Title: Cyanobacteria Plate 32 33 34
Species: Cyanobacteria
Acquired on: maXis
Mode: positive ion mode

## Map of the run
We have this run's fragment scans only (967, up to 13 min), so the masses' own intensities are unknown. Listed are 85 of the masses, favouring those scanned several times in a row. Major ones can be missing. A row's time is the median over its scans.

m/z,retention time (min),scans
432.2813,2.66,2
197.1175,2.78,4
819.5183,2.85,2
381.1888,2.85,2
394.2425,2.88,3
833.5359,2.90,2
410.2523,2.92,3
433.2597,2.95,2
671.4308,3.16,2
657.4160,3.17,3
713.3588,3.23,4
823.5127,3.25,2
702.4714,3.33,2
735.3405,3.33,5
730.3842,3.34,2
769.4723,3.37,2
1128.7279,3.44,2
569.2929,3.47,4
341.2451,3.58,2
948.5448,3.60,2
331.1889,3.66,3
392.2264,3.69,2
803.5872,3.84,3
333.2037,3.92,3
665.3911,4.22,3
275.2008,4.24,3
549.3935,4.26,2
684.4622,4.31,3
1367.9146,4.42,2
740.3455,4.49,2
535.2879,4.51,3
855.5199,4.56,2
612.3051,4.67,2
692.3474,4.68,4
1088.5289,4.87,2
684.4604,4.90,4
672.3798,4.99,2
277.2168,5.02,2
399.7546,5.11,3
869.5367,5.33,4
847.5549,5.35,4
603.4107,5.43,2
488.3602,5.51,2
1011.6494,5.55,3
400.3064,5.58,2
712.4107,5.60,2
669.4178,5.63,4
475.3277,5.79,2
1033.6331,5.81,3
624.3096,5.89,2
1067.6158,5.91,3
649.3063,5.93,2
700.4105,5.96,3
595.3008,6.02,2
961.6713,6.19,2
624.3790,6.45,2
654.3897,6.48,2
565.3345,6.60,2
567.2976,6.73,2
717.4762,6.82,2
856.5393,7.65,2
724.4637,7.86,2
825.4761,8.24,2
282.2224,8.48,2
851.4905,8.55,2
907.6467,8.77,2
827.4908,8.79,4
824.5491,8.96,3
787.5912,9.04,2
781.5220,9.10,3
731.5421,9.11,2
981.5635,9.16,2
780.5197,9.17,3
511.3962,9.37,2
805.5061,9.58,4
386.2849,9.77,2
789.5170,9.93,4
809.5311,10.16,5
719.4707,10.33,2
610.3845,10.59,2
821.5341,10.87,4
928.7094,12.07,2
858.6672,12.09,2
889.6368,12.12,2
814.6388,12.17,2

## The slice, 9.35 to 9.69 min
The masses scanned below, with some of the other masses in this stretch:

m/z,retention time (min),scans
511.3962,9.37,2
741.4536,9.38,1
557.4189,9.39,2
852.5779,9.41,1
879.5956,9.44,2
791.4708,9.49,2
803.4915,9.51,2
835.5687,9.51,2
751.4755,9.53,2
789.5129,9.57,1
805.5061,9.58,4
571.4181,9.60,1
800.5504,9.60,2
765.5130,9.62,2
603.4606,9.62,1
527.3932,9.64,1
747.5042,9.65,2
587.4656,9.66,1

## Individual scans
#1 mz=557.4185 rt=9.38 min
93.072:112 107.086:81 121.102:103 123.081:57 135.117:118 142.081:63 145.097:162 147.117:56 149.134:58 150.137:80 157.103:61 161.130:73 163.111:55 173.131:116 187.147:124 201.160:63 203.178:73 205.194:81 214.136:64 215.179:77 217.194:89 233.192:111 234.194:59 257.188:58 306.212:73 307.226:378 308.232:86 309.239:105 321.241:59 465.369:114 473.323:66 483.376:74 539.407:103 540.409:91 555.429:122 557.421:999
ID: Ion formula C35H57O5+; adduct and structure open. This scan alone may not settle the call.

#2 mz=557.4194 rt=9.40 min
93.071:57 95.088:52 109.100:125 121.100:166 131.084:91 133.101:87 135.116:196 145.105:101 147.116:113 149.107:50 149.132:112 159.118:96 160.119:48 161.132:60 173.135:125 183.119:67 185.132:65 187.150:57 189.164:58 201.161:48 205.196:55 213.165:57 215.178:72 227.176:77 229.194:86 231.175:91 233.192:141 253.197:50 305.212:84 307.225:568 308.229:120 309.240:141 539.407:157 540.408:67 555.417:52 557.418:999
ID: Tentative composition C35H57O5+.

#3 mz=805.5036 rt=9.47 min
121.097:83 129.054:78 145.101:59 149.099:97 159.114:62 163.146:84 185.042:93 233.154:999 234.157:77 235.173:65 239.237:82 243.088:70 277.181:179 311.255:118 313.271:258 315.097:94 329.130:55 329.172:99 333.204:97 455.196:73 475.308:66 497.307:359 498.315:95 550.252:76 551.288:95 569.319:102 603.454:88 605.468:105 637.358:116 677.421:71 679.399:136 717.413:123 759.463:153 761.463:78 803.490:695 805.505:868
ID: Tentative composition C43H74NaO12+. This scan alone may not settle the call. Confidence 0.71.

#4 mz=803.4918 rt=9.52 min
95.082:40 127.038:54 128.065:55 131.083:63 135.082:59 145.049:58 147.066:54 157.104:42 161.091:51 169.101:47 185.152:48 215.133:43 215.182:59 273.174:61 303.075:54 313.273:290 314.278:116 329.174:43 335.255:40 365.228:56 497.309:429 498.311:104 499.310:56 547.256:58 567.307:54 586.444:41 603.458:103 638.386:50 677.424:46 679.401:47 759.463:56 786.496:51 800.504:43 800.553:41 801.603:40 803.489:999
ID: Fragments with one fitting formula: 169.101 C13H13+, 161.091 C6H13N2O3+.

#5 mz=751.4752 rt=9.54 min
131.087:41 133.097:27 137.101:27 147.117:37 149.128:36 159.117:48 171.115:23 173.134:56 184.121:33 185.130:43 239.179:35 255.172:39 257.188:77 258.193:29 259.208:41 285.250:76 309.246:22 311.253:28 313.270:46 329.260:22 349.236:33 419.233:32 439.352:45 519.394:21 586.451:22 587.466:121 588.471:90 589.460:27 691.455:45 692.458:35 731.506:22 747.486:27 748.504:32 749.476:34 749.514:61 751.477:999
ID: Losses from the precursor: C2H4O2 to 691.455. Fragments with one fitting formula: 159.117 C12H15+, 149.128 C6H17N2O2+, 147.117 C11H15+, 133.097 C5H13N2O2+.

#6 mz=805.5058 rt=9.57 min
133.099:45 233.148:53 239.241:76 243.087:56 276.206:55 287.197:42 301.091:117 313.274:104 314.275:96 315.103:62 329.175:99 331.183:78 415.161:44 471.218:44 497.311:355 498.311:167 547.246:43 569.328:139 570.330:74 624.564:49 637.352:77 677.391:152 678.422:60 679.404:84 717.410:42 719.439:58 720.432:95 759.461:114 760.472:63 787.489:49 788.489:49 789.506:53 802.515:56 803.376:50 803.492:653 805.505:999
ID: C43H74NaO12+; most likely C43H74O12 as [M+Na]+. No structure assigned. This scan alone may not settle the call. Confidence 0.73.

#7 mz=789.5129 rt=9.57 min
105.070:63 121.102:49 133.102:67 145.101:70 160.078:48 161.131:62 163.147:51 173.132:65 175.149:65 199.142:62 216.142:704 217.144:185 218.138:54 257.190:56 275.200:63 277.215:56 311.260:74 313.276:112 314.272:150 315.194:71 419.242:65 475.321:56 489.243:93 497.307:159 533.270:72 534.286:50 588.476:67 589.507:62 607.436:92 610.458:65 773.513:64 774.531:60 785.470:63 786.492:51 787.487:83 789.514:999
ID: Fragments with one fitting formula: 173.132 C13H17+, 145.101 C11H13+, 133.102 C10H13+, 121.102 C9H13+, 105.070 C8H9+.

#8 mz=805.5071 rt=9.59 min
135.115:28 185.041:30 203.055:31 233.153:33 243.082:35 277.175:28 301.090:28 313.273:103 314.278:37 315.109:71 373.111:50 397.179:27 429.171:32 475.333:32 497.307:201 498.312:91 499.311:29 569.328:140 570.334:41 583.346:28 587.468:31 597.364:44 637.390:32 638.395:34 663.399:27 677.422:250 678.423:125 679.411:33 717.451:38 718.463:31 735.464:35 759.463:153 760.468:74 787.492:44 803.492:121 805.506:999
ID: Assigned ions: 759.463 C41H68NaO11+, 569.328 C28H50NaO10+, 497.307 C25H46NaO8+, 313.273 C19H37O3+. C43H74NaO12+; most likely C43H74O12 as [M+Na]+. No structure assigned. Confidence 0.76.

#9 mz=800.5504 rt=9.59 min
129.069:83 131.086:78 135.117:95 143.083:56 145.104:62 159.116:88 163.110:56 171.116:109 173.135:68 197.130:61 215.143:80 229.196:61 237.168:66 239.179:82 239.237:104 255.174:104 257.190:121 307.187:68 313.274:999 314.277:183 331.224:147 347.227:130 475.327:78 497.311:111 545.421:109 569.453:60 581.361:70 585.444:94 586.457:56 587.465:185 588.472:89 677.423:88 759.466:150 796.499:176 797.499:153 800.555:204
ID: Appears at about the same time as scan 6, and together they fit one molecule, C43H74O12, as [M+Na]+ there and [M+NH4]+ here. That would make the ion C43H78NO12+.

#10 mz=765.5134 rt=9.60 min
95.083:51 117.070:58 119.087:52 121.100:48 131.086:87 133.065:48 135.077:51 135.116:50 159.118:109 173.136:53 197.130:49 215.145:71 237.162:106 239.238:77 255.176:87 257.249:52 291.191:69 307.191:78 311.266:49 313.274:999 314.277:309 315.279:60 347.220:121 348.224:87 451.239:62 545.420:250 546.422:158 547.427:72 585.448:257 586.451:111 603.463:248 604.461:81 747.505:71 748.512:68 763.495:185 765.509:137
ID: Assigned product ions: 585.448 C37H61O5+, 313.274 C19H37O3+. Tentative composition C43H73O11+. Confidence 0.79.

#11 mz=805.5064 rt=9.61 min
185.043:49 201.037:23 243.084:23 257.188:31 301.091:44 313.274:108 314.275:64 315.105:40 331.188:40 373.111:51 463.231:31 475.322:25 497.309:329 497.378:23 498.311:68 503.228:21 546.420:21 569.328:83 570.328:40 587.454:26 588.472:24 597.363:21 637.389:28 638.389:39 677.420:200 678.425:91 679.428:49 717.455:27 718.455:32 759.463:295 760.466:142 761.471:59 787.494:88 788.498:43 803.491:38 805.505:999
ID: Fragment formulas: 787.494 C43H72NaO11+, 759.463 C41H68NaO11+, 677.420 C36H62NaO10+, 313.274 C19H37O3+. C43H74NaO12+; most likely C43H74O12 as [M+Na]+. No structure assigned. Confidence 0.77.

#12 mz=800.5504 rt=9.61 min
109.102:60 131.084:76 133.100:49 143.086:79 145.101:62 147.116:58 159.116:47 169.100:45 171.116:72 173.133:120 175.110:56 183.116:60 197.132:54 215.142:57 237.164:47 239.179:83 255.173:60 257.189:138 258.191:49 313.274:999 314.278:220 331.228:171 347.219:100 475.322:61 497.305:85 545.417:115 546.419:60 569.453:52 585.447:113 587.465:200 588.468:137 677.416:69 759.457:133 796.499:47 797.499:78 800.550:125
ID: Elutes with scan 6, and the two masses fit one molecule, C43H74O12, as [M+Na]+ there and [M+NH4]+ here. So this ion is probably C43H78NO12+.

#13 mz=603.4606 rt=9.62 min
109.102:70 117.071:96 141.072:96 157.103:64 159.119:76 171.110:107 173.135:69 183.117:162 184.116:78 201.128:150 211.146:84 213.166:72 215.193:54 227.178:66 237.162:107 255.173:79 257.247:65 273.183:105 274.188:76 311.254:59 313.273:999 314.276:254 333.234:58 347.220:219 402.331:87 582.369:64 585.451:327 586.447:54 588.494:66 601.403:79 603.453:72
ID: Losses from the precursor: H2O to 585.451. Fragments with one fitting formula: 117.071 C9H9+.

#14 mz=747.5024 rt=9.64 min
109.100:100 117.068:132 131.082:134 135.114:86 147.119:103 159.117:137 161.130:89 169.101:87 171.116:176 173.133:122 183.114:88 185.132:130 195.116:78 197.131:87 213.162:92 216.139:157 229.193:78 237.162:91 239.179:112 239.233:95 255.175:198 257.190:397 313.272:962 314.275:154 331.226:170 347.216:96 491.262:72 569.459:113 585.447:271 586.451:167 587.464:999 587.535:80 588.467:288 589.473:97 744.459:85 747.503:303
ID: Tentative composition C43H71O10+. This ion alone may not settle the call. Confidence 0.56.

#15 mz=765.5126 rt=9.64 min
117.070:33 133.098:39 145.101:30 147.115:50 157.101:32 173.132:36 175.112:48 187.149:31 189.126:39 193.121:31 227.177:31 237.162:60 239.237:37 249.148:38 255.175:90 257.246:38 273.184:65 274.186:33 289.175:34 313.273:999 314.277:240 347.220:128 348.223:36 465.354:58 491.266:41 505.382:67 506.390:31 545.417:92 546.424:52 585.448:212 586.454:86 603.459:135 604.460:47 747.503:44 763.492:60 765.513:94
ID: Tentative composition C43H73O11+. Confidence 0.79.

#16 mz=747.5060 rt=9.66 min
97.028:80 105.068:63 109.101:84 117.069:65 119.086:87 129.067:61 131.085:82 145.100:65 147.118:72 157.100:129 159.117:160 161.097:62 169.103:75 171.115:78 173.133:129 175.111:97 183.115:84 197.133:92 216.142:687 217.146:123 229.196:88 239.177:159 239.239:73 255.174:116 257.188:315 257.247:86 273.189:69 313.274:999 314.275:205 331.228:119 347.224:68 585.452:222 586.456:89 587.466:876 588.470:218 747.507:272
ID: Tentative composition C43H71O10+. This ion alone may not settle the call. Confidence 0.73.

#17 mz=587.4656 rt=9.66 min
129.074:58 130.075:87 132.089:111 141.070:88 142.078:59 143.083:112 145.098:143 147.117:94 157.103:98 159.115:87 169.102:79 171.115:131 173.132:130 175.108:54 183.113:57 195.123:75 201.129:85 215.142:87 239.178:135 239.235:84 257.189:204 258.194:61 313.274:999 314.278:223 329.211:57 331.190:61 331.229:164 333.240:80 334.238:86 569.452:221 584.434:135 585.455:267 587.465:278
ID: Fragment formulas: 313.274 C19H37O3+, 257.189 C18H25O+. Tentative composition C37H63O5+.

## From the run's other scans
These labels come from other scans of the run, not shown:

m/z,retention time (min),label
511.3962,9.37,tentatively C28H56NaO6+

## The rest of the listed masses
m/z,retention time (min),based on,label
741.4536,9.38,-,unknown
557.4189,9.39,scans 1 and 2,probably C35H57O5+
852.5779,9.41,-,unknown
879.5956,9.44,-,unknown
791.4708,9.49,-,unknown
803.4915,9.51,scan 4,unknown
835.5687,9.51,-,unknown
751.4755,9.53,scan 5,unknown
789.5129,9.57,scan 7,unknown
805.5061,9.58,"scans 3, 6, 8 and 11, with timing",probably [M+Na]+ of the molecule that gives 800.5504 (C43H74O12)
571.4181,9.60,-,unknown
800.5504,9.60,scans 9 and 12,probably C43H74O12 [M+NH4]+
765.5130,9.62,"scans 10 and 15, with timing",probably [M+H-H2O]+ of the molecule that gives 800.5504 (C43H74O12)
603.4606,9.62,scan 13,unknown
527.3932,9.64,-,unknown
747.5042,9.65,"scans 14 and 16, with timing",probably [M+H-2H2O]+ of the molecule that gives 800.5504 (C43H74O12)
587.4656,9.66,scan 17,tentatively C37H63O5+

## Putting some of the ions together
- At 9.60 min, 4 masses probably come from one molecule, C43H74O12: 800.5504 [M+NH4]+, 805.5061 [M+Na]+, 765.5130 [M+H-H2O]+ and 747.5042 [M+H-2H2O]+.